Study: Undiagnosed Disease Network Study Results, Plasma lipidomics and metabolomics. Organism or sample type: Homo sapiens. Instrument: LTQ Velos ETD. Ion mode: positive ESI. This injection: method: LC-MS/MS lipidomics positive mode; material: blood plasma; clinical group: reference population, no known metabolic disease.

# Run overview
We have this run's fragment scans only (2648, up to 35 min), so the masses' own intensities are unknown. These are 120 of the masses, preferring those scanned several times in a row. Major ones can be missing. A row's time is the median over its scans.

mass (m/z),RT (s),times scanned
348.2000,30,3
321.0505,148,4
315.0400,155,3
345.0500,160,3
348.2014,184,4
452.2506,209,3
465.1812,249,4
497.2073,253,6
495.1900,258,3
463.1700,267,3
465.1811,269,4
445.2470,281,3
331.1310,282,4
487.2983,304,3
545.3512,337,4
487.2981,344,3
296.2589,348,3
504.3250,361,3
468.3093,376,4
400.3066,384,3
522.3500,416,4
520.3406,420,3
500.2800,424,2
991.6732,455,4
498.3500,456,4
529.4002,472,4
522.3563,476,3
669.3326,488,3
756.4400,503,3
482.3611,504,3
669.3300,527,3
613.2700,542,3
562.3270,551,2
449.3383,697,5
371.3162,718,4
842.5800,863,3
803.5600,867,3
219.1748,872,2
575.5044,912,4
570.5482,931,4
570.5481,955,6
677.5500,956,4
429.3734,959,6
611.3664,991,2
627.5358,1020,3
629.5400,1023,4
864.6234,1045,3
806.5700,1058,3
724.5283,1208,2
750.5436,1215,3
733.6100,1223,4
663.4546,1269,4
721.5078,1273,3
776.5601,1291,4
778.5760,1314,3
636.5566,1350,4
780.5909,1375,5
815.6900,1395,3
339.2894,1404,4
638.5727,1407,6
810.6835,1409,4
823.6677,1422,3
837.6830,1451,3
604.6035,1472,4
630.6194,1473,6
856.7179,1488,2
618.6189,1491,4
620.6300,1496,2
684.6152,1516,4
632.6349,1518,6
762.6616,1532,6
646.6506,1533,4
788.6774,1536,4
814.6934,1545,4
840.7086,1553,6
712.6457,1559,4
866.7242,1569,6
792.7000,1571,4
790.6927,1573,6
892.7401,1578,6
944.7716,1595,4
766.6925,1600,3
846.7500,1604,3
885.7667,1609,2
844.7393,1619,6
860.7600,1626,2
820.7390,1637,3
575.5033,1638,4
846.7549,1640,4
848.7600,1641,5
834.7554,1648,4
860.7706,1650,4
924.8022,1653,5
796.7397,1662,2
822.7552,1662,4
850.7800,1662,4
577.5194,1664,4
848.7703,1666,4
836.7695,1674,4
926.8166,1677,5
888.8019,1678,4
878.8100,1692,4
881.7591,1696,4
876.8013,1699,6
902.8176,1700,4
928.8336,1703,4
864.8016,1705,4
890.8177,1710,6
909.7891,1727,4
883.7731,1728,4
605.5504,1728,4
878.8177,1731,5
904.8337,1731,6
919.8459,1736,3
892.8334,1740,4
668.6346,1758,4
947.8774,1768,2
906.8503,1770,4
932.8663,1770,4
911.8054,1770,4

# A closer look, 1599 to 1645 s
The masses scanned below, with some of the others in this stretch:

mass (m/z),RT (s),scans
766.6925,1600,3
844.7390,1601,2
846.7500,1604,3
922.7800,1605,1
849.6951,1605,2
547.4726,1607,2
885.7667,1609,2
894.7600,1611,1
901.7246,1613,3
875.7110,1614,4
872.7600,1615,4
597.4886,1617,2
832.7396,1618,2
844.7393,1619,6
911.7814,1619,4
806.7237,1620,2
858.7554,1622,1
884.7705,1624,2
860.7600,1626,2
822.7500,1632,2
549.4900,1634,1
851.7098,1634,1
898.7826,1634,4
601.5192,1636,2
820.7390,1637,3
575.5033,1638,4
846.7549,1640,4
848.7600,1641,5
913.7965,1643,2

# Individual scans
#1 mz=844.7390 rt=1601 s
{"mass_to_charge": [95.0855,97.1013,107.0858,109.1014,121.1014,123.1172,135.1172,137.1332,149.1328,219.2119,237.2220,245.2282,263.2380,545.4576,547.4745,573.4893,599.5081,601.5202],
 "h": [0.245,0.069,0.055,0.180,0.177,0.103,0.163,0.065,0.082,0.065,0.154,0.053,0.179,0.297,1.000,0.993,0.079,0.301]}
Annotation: [M+NH4]+ of TG 50:4, C53H94O6 (rule-based lipid annotation). Sum composition; the individual chains are not resolved.
Peak assignments:
95.0855 C7H11+
97.1013 C7H13+
107.0858 C8H11+
109.1014 C8H13+
121.1014 C9H13+
123.1172 C9H15+
135.1172 C10H15+
137.1332 C10H17+
149.1328 C11H17+
219.2119 C16H27+
237.2220 C16H29O+
263.2380 C18H31O+
545.4576 C35H61O4+
547.4745 C35H63O4+
573.4893 C37H65O4+
601.5202 C39H69O4+

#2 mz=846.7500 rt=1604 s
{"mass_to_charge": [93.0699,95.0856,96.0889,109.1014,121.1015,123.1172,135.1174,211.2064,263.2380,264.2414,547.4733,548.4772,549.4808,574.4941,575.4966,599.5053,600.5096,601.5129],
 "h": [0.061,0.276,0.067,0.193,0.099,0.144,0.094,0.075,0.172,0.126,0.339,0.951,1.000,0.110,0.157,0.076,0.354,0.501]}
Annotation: Composition C53H98NO6+; not identified further. The selected precursor is its M+2 isotope peak.

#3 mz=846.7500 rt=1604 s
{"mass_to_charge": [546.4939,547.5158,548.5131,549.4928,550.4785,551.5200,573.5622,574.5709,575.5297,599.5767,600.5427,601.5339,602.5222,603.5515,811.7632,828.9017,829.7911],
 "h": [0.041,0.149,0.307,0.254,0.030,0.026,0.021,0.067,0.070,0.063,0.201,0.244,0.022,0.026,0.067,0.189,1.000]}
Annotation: Ion formula probably C53H98NO6+. The selected precursor is its M+2 isotope peak.

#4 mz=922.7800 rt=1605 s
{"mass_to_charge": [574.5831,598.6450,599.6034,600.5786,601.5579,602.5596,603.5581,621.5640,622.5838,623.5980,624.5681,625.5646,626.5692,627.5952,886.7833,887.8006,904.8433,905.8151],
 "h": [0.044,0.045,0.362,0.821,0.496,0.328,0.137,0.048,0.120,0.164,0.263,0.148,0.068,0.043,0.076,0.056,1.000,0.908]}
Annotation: Ion formula probably C59H102NO6+. The selected precursor is its M+2 isotope peak.

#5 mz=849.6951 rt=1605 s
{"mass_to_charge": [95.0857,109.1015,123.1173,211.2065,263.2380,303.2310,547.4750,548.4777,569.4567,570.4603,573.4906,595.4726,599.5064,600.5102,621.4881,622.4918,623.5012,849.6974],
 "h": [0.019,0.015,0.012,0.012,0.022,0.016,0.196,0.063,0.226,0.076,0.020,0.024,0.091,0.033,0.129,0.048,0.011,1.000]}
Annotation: Elutes with scan 1, and together they fit one molecule, C53H94O6, as [M+NH4]+ there and [M+Na]+ here. That would make the ion C53H94NaO6+.
Peak assignments:
95.0857 C7H11+
109.1015 C8H13+
123.1173 C9H15+
211.2065 C14H27O+
263.2380 C18H31O+
303.2310 C18H32NaO2+
547.4750 C35H63O4+
573.4906 C37H65O4+
599.5064 C39H67O4+
621.4881 C39H66NaO4+
623.5012 C39H68NaO4+
849.6974 precursor

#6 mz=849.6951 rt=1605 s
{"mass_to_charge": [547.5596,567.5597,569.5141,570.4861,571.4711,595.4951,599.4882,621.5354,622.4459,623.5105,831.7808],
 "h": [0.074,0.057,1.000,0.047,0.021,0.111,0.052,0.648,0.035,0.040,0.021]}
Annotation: Elutes with scan 1, and the two masses fit one molecule, C53H94O6, as [M+NH4]+ there and [M+Na]+ here. So this ion is probably C53H94NaO6+.
Peak assignments:
569.5141 C35H69O5+
595.4951 C36H67O6+

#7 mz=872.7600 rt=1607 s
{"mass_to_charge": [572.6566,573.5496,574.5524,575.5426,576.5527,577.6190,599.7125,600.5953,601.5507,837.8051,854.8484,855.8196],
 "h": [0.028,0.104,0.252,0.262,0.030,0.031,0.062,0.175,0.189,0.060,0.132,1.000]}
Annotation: Ion formula probably C55H100NO6+. The selected precursor is its M+2 isotope peak.

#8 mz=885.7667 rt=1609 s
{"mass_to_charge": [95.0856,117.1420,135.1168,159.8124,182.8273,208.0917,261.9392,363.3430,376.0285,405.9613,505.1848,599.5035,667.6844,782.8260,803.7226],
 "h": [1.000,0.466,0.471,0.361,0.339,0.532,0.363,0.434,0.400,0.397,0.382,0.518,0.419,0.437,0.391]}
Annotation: Ion formula probably C55H101N2O6+. Another ion of the same compound would help confirm this.

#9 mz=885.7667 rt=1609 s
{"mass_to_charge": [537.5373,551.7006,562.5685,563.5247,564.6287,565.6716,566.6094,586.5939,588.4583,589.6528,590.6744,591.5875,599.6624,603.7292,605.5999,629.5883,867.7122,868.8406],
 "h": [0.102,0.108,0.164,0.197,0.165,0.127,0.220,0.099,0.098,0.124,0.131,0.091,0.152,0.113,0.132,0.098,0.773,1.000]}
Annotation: Ion formula probably C55H101N2O6+. Another ion of the same compound would help confirm this.

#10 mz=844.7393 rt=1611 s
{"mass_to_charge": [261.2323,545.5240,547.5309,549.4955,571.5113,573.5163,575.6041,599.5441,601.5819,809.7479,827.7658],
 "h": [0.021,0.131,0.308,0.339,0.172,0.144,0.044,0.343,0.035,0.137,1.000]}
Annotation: Ion formula probably C53H98NO6+.

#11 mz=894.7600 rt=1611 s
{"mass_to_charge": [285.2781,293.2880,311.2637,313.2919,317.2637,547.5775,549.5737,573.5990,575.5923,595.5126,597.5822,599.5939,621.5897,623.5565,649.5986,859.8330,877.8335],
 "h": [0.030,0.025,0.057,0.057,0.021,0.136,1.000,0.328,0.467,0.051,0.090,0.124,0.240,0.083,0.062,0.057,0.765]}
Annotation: Composition C57H100NO6+; not identified further. A better scan would help confirm this.

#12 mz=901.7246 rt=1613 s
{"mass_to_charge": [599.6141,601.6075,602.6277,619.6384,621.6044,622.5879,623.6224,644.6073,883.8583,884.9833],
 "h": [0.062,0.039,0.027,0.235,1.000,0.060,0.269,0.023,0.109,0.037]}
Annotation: Composition C57H98NaO6+; not identified further. A better scan would help confirm this.

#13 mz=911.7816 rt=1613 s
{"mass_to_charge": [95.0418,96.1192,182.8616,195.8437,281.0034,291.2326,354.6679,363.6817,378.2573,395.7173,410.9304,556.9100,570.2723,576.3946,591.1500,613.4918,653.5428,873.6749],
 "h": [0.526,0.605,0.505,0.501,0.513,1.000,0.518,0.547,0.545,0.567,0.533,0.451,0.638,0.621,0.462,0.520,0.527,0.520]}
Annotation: Ion formula probably C57H103N2O6+. Another ion of the same compound would help confirm this.

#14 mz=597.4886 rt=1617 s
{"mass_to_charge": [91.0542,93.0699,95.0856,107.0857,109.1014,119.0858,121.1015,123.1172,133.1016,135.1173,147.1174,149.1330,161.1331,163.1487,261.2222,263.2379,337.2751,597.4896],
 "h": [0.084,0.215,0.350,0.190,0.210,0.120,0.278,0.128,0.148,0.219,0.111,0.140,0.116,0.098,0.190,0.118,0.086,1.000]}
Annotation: Ion formula probably C39H65O4+.
Peak assignments:
91.0542 C7H7+
93.0699 C7H9+
95.0856 C7H11+
107.0857 C8H11+
109.1014 C8H13+
119.0858 C9H11+
121.1015 C9H13+
123.1172 C9H15+
133.1016 C10H13+
135.1173 C10H15+
147.1174 C11H15+
149.1330 C11H17+
161.1331 C12H17+
163.1487 C12H19+
261.2222 C18H29O+
263.2379 C18H31O+
337.2751 C21H37O3+
597.4896 precursor

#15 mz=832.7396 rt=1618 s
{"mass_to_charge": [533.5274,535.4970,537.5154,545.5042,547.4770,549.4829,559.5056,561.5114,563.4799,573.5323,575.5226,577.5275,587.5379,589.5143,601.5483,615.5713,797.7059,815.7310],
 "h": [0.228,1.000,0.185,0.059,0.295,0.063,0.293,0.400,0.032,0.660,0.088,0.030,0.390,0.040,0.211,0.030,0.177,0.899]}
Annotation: Composition C52H98NO6+; not identified further. A better scan would help confirm this.

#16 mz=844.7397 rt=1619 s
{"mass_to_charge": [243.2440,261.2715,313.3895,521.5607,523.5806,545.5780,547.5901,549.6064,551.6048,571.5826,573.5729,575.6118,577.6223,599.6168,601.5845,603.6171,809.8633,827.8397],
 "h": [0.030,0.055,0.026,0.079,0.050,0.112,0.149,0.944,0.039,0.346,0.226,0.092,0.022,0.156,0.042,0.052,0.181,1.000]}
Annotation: Ion formula probably C53H98NO6+.

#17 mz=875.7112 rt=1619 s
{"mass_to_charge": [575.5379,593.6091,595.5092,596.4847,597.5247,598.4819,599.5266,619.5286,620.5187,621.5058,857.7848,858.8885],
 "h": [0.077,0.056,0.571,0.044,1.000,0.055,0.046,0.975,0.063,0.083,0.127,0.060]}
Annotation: Likely formula C55H96O6 ([M+Na]+, ion C55H96NaO6+). (p = 0.91). Likely class: Glycerolipids. A better scan would help confirm this.
Peak assignments:
575.5379 C36H72NaO3+
621.5058 C36H70NaO6+

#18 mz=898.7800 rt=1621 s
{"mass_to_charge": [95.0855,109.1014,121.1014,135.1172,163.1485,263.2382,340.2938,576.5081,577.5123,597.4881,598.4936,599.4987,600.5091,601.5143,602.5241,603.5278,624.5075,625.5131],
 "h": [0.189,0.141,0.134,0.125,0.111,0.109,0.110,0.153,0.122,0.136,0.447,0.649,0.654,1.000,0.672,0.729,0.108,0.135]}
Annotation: Composition C57H102NO6+; not identified further. The selected precursor is its M+2 isotope peak.

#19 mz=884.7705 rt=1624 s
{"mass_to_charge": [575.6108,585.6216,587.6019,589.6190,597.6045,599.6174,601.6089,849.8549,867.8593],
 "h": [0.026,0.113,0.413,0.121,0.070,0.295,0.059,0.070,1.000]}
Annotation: Ion formula probably C56H102NO6+. Much of the strong signal is not assigned to this ion.

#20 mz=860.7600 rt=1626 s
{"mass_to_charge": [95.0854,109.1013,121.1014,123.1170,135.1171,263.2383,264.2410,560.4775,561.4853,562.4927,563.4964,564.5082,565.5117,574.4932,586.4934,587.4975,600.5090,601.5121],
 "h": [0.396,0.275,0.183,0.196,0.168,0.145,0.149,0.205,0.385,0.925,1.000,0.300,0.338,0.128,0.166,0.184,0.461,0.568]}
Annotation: Composition C54H100NO6+; not identified further. The selected precursor is its M+2 isotope peak.

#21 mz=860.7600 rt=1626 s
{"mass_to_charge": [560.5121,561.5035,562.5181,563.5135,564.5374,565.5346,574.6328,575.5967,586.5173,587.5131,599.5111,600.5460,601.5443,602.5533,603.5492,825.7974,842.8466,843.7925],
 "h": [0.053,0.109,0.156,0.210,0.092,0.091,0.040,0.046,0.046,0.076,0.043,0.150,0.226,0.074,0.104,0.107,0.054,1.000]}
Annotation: Ion formula probably C54H100NO6+. The selected precursor is its M+2 isotope peak.

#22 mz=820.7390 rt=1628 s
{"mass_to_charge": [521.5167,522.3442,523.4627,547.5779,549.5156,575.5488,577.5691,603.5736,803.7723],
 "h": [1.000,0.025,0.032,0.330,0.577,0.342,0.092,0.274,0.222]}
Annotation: Ion formula probably C51H98NO6+. A better scan would help confirm this.

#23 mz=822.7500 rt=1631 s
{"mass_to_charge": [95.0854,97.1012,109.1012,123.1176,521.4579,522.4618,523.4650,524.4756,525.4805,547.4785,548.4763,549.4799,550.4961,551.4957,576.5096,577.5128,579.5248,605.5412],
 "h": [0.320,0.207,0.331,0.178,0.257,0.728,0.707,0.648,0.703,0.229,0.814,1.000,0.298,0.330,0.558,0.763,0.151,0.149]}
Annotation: Ion formula probably C51H98NO6+. The selected precursor is its M+2 isotope peak.

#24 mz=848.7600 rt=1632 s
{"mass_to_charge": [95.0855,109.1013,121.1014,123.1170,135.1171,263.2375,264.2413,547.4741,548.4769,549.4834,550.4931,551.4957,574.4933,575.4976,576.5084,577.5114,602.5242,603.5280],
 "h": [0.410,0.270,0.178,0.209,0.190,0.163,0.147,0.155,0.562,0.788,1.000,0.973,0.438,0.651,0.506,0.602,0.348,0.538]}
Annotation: Ion formula probably C53H100NO6+. The selected precursor is its M+2 isotope peak.

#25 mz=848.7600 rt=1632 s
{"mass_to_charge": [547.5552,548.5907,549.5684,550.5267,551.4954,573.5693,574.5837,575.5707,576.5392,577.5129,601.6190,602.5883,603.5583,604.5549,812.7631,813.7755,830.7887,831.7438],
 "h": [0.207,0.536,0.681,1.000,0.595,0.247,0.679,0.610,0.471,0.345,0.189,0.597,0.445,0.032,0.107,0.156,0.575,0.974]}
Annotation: Ion formula probably C53H100NO6+. The selected precursor is its M+2 isotope peak.

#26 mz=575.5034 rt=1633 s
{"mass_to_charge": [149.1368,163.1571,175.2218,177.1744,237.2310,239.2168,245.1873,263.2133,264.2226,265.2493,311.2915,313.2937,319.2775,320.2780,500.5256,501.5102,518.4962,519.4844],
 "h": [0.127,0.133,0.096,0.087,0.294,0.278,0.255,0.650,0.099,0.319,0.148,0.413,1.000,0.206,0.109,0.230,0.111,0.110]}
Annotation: Composition C37H67O4+; not identified further. A better scan would help confirm this.

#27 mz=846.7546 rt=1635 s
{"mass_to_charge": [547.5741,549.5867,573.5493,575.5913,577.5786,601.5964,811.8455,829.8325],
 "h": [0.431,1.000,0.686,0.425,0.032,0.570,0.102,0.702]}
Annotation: Ion formula probably C53H100NO6+.

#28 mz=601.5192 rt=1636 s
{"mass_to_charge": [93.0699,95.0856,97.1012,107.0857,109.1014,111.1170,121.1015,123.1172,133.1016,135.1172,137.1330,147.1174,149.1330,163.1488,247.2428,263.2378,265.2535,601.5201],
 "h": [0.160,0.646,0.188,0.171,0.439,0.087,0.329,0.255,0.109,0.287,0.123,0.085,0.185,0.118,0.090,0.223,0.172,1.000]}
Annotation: Ion formula probably C39H69O4+. (p = 0.85).
Peak assignments:
93.0699 C7H9+
95.0856 C7H11+
97.1012 C7H13+
107.0857 C8H11+
109.1014 C8H13+
111.1170 C8H15+
121.1015 C9H13+
123.1172 C9H15+
133.1016 C10H13+
135.1172 C10H15+
137.1330 C10H17+
147.1174 C11H15+
149.1330 C11H17+
163.1488 C12H19+
247.2428 C18H31+
263.2378 C18H31O+
265.2535 C18H33O+
601.5201 precursor

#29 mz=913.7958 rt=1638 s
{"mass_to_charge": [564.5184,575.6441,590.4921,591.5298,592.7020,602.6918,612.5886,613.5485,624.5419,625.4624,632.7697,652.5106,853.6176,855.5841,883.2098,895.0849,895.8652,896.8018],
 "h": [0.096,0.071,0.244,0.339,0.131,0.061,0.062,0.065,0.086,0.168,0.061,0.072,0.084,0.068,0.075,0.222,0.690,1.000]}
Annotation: Composition C57H105N2O6+; not identified further. Another ion of the same compound would help confirm this.

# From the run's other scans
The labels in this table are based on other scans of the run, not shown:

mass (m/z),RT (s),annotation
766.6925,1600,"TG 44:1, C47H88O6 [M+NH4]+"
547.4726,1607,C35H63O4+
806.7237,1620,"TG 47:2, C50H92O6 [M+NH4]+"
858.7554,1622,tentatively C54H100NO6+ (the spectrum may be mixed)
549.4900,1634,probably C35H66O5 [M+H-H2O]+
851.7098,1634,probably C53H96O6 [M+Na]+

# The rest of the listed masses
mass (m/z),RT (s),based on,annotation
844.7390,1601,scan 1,"TG 50:4, C53H94O6 [M+NH4]+"
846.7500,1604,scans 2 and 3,perhaps an isotope peak of C53H98NO6+
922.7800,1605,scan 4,perhaps an isotope peak of C59H102NO6+
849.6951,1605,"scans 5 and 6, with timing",probably [M+Na]+ of the molecule that gives 844.7390 (TG 50:4)
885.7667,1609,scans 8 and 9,tentatively C55H101N2O6+
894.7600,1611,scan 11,probably C57H100NO6+
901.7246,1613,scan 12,probably C57H98NaO6+
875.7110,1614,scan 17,probably C55H96O6 [M+Na]+
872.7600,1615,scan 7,perhaps an isotope peak of C55H100NO6+
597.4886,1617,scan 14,tentatively C39H65O4+
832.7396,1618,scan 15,probably C52H98NO6+
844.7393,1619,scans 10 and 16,tentatively C53H98NO6+
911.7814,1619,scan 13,tentatively C57H103N2O6+
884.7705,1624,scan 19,tentatively C56H102NO6+ (the spectrum may be mixed)
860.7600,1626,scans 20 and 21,perhaps an isotope peak of C54H100NO6+
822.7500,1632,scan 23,perhaps an isotope peak of C51H98NO6+
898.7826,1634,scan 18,perhaps an isotope peak of C57H102NO6+
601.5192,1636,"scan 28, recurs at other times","tentatively C39H69O4+ (perhaps background, or a peak's tail)"
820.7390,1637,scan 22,tentatively C51H98NO6+
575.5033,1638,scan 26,probably C37H67O4+
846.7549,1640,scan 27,tentatively C53H100NO6+
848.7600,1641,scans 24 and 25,perhaps an isotope peak of C53H100NO6+
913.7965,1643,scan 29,probably C57H105N2O6+

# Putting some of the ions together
- At 1601 s, 2 masses probably come from one molecule, TG 50:4 (C53H94O6): 844.7390 [M+NH4]+ and 849.6951 [M+Na]+.